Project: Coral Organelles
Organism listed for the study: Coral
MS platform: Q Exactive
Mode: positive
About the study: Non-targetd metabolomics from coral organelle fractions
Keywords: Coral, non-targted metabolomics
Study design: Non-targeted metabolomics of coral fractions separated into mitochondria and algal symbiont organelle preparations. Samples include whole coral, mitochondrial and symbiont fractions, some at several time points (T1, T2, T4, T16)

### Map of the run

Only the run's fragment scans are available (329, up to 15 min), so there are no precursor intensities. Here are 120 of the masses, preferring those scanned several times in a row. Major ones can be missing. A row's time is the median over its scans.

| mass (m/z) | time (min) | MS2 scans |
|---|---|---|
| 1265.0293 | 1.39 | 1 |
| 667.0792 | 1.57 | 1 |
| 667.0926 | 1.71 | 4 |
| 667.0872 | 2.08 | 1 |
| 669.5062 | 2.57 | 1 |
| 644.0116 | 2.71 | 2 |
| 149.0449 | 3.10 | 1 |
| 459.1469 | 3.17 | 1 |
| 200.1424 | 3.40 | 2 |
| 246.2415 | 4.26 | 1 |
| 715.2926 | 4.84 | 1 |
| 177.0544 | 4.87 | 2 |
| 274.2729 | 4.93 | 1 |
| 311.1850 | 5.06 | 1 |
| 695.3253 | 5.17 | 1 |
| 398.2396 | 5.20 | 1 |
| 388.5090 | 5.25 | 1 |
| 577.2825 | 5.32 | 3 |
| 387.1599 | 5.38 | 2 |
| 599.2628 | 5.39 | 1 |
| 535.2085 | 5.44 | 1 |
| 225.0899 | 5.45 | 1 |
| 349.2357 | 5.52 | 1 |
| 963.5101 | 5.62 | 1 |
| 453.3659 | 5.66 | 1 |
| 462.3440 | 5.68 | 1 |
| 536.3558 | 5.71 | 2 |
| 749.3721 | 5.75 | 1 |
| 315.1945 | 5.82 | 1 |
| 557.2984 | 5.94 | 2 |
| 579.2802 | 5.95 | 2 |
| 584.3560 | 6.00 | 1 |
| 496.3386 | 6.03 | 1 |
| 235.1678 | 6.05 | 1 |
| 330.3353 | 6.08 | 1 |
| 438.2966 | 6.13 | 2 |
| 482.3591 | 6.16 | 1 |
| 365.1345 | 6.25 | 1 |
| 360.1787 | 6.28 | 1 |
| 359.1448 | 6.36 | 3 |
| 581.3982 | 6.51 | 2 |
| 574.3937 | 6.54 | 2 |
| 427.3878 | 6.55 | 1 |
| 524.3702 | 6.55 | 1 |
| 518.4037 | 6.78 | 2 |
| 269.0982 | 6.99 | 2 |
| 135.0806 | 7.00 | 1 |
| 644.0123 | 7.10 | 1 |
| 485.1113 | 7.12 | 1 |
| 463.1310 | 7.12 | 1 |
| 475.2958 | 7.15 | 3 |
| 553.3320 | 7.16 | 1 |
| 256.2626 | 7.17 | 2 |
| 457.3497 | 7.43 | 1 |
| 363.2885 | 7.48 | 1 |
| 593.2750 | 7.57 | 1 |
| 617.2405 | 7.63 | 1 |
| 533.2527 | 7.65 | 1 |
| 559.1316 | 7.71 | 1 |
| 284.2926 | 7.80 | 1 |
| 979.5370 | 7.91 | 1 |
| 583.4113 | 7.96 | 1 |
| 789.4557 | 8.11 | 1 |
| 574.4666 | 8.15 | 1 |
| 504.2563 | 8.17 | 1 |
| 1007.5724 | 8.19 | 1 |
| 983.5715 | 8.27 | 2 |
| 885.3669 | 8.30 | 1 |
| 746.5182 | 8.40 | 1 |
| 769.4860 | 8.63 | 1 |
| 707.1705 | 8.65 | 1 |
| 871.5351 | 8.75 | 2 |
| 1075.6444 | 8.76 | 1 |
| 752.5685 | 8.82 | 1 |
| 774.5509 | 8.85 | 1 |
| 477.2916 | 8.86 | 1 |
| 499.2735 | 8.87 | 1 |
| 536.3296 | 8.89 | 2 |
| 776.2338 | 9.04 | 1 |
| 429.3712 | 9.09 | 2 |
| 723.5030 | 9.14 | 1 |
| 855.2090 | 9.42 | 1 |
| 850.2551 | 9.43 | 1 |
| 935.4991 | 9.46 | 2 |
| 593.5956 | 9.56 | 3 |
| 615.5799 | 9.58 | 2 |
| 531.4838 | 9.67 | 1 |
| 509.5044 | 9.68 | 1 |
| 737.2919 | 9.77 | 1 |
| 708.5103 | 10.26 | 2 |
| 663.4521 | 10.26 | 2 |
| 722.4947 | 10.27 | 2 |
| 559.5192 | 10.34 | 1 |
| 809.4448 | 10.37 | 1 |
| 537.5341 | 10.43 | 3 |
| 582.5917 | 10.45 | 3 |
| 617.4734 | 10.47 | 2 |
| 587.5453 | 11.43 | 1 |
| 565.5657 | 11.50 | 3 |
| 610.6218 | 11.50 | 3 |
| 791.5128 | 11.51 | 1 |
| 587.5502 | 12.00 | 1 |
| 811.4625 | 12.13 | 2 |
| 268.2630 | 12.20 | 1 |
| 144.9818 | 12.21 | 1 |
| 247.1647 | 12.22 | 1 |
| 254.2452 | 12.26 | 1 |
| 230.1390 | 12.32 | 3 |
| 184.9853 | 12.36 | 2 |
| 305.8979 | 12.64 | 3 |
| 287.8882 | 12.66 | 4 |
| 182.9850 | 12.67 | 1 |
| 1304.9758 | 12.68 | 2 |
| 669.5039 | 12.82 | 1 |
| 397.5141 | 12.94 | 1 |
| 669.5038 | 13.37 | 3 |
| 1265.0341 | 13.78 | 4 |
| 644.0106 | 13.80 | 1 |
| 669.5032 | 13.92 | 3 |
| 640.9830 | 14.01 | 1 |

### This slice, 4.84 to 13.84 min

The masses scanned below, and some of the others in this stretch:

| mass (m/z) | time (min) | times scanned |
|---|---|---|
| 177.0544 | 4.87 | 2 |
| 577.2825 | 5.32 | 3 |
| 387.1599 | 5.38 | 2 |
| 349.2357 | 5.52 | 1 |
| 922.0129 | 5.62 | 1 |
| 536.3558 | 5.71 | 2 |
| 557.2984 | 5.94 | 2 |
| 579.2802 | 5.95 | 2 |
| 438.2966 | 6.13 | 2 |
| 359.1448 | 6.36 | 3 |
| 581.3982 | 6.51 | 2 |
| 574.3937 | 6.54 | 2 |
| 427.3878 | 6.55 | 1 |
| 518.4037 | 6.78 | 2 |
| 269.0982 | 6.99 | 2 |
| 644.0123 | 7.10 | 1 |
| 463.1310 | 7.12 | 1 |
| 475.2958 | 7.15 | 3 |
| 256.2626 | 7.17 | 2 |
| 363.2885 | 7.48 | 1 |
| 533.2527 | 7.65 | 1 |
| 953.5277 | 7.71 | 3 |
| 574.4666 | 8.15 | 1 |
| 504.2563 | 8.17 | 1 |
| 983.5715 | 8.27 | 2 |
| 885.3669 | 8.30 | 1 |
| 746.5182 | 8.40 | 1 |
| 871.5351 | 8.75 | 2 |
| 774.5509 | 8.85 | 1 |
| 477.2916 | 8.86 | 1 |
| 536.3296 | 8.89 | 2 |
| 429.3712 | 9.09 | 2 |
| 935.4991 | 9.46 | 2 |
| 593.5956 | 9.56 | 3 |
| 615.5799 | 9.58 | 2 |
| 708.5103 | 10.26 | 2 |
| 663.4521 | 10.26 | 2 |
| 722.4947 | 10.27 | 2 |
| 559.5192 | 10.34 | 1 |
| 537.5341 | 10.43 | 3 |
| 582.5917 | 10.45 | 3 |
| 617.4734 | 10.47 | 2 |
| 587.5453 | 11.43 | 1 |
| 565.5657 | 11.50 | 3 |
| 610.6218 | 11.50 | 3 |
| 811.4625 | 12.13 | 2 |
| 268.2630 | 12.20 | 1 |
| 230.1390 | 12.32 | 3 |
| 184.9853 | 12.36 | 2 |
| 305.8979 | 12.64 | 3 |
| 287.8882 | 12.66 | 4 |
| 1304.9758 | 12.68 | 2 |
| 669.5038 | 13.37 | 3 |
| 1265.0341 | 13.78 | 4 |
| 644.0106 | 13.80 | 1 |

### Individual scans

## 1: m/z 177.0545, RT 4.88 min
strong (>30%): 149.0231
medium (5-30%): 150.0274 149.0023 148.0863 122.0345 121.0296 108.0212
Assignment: [M+H-H2O]+ of C10H10O4; best candidate, uncertain: Monoethyl phthalate, CCOC(=O)c1ccccc1C(=O)O. This scan alone may not settle the call. Confidence 0.59.
Structure candidates for C10H10O4 [M+H-H2O]+, most likely first:
Monoethyl phthalate, CCOC(=O)c1ccccc1C(=O)O 59%
other 41%
Assigned peaks:
149.0231: C8H5O3+ loss of C2H4

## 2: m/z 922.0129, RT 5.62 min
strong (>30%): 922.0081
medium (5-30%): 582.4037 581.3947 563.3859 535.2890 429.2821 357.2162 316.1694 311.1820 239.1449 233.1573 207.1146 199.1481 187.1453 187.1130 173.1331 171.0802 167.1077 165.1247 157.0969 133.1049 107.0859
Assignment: Low-mass fragments fit 173.1331 C13H17+, 107.0859 C8H11+.

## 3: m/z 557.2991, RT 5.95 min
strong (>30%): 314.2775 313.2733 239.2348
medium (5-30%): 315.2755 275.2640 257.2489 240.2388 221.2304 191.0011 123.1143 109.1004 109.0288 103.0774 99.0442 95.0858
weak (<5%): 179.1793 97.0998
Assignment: Likely the lipid SQMG 16:0 (C25H48O11S, [M+H]+). This scan alone may not settle the call. Confidence 0.71.
Assigned peaks:
95.0858: C7H11+
99.0442: C5H7O2+
109.0288: C6H5O2+
109.1004: C8H13+
179.1793: C13H23+
191.0011: C6H7O5S+
313.2733: C19H37O3+

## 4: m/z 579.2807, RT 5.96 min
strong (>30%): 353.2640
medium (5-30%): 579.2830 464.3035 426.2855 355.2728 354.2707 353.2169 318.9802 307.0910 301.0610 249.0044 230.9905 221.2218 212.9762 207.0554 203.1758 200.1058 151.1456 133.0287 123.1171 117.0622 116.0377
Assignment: Appears at about the same time as scan 3, and together they fit one molecule, C25H48O11S, as [M+H]+ there and [M+Na]+ here. That would make the ion C25H48NaO11S+.

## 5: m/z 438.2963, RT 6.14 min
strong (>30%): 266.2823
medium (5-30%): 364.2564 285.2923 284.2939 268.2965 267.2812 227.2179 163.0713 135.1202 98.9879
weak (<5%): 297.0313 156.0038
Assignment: Tentative composition C21H45NO6P+. This scan alone may not settle the call.

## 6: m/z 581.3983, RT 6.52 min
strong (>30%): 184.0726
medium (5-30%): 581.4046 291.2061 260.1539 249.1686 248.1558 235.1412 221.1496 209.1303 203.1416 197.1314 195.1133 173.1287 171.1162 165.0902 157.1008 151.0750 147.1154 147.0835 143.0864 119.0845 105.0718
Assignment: Low-mass fragments fit 173.1287 C8H17N2O2+, 157.1008 C12H13+.

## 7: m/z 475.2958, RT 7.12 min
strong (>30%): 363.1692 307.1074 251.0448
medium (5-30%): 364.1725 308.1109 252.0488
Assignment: Tentative composition C28H44O4P+. This scan alone may not settle the call.

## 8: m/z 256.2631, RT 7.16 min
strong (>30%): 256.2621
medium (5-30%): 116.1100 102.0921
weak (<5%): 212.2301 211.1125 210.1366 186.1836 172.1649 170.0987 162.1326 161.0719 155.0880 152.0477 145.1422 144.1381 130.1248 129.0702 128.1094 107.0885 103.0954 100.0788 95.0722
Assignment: Low-mass fragments fit 144.1381 C8H18NO+.

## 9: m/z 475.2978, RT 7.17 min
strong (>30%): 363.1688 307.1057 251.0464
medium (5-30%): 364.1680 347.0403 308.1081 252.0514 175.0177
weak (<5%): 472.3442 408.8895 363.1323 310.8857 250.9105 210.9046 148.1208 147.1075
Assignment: The ion is C28H44O4P+. This scan alone may not settle the call.

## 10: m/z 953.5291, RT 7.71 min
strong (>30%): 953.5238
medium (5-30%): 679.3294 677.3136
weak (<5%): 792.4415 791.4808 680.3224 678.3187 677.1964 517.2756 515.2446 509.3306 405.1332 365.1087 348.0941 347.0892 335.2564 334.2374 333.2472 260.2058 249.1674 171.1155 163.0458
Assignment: Unassigned.

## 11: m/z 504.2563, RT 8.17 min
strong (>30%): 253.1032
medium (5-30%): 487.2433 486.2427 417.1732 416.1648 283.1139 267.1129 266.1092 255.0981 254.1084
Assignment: Not annotated.

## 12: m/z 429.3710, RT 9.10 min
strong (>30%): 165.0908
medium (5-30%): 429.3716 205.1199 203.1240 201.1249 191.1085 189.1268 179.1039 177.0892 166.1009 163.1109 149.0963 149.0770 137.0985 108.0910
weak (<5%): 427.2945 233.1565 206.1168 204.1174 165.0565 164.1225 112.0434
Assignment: The ion is C29H49O2+. This scan alone may not settle the call. Confidence 0.96.
Structure candidates for C29H48O2 [M+H]+, most likely first:
Cc1c(C)c2c(c(C)c1O)C=CC(C)(CCCC(C)CCCC(C)CCCC(C)C)O2 24%
C=C(C)C(CCC(C)CCCC(C)C)CCC1(C)CCc2c(C)c(O)c(C)c(C)c2O1 4%
other 72%
Assigned peaks:
149.0963: C10H13O+
163.1109: C11H15O+
165.0908: C10H13O2+
189.1268: C13H17O+
429.3716: C29H49O2+ precursor

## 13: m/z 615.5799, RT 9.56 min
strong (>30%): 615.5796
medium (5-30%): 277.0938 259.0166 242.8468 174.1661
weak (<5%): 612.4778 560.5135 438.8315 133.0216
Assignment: Tentative composition C38H76N2NaO2+. This ion alone may not settle the call.

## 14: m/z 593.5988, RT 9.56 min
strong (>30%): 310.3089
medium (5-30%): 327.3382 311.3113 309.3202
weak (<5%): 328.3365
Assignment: Tentative composition C38H77N2O2+. This scan alone may not settle the call.

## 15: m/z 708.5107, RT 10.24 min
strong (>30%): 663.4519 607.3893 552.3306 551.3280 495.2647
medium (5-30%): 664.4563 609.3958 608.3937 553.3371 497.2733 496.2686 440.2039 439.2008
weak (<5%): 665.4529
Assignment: Precursor loses C2H7N to 663.4519. Ranked ion formulas (unconfirmed): C46H66N3O3+ 0.12.

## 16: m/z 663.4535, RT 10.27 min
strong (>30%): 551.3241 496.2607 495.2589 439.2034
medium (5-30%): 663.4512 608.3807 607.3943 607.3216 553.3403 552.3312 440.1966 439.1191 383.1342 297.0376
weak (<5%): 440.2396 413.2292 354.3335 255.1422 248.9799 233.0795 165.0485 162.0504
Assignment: Tentative composition C42H64O4P+. This scan alone may not settle the call. Some main peaks are unassigned, so the spectrum may be mixed.

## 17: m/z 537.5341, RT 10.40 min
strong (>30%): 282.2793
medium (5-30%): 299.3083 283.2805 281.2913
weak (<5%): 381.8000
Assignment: Tentatively N-[2-(hexadecanoylamino)ethyl]hexadecanamide, CCCCCCCCCCCCCCCC(=O)NCCNC(=O)CCCCCCCCCCCCCCC or a related isomer (C34H68N2O2, [M+H]+). This scan alone may not settle the call. Confidence 0.59.
Assigned peaks:
282.2793: C18H36NO+

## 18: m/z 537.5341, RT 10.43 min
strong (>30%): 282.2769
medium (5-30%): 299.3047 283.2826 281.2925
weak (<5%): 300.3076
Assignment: The ion is C34H69N2O2+. This scan alone may not settle the call.

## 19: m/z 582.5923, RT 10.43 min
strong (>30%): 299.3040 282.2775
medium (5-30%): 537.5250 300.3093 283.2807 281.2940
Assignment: Tentative composition C36H76N3O2+. This scan alone may not settle the call.

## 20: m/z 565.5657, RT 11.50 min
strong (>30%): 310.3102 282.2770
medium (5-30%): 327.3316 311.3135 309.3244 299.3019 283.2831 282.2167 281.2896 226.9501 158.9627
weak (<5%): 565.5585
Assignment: The ion is C36H73N2O2+. This scan alone may not settle the call.

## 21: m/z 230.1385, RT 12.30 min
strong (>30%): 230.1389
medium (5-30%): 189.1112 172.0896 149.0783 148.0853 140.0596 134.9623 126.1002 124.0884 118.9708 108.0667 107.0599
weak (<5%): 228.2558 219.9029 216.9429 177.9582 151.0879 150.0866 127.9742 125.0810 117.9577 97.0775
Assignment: Tentative composition C11H20NO4+. This scan alone may not settle the call.

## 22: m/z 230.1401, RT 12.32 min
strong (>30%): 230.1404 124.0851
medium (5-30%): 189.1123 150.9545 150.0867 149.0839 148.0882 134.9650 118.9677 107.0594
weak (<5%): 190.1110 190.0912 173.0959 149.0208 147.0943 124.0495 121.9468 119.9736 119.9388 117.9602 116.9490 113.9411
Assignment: Tentative composition C12H16N5+. This scan alone may not settle the call.

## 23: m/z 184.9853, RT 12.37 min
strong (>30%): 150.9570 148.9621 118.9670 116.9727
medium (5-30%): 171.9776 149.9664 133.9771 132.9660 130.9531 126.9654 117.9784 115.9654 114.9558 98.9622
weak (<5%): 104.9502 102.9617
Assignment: Reads as inorganic or metal-containing ion. Confidence 0.80.

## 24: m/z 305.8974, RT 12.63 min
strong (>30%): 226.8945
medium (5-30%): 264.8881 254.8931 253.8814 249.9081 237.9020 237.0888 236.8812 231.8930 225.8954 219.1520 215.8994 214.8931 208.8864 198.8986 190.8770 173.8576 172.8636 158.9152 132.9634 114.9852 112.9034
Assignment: Reads as inorganic or metal-containing ion. Confidence 0.65.

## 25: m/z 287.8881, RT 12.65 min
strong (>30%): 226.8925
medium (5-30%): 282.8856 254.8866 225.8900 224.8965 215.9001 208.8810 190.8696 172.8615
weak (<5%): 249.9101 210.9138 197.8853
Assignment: Reads as inorganic or metal-containing ion. Confidence 0.80.

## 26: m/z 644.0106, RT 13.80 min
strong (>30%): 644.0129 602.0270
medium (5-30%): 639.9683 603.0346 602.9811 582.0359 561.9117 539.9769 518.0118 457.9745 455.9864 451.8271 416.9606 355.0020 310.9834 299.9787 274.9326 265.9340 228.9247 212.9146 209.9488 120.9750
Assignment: Reads as inorganic or metal-containing ion. Confidence 0.65.

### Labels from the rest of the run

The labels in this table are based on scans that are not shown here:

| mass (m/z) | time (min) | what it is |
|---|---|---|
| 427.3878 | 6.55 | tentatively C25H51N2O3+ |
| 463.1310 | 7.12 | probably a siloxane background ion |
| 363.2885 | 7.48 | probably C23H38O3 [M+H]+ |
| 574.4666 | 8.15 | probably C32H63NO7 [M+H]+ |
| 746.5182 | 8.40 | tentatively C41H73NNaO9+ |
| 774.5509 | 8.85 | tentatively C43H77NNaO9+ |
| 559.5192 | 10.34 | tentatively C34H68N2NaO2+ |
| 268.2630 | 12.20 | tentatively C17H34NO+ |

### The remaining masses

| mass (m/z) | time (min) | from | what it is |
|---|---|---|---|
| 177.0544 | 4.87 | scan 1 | tentatively Monoethyl phthalate, C10H10O4 [M+H-H2O]+, usually a lab contaminant |
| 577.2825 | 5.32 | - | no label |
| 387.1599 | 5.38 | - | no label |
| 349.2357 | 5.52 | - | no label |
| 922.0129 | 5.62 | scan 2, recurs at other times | no label (perhaps background, or a peak's tail) |
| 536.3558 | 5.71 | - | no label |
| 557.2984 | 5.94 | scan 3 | likely SQMG 16:0, C25H48O11S [M+H]+ |
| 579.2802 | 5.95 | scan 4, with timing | probably [M+Na]+ of the molecule that gives 557.2984 (likely SQMG 16:0) |
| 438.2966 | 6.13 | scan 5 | tentatively C21H45NO6P+ |
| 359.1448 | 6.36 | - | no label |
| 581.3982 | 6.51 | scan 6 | no label |
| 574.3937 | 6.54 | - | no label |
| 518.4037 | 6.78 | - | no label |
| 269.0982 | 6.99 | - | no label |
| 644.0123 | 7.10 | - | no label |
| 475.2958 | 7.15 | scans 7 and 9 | tentatively C28H44O4P+ |
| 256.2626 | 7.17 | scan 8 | no label |
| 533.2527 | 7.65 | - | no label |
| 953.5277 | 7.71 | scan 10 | no label |
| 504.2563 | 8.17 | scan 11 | no label |
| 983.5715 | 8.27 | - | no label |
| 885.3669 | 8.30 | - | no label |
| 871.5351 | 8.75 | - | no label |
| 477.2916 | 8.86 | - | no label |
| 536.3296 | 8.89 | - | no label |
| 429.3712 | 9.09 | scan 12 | probably C29H49O2+ |
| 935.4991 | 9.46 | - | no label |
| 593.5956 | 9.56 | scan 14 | tentatively C38H77N2O2+ |
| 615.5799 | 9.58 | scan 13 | tentatively C38H76N2NaO2+ |
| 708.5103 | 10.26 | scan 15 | no label |
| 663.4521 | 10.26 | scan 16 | tentatively C42H64O4P+ (the spectrum may be mixed) |
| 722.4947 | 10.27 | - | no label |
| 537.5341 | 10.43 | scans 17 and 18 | tentatively N-[2-(hexadecanoylamino)ethyl]hexadecanamide or an isomer, C34H68N2O2 [M+H]+, usually a lab contaminant |
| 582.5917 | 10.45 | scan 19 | tentatively C36H76N3O2+ |
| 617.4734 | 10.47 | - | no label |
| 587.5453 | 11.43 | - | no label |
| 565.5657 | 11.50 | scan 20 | probably C36H73N2O2+ |
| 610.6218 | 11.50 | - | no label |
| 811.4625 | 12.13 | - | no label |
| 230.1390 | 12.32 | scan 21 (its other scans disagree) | tentatively C11H20NO4+ |
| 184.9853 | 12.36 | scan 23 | probably an inorganic or metal-containing ion |
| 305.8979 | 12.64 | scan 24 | probably an inorganic or metal-containing ion |
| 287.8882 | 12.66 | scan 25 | probably an inorganic or metal-containing ion |
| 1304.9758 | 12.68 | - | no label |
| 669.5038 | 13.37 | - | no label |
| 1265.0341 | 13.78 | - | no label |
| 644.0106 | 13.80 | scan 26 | probably an inorganic or metal-containing ion |

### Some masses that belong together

- At 5.94 min, 2 masses probably come from one molecule, likely SQMG 16:0 (C25H48O11S): 557.2984 [M+H]+ and 579.2802 [M+Na]+.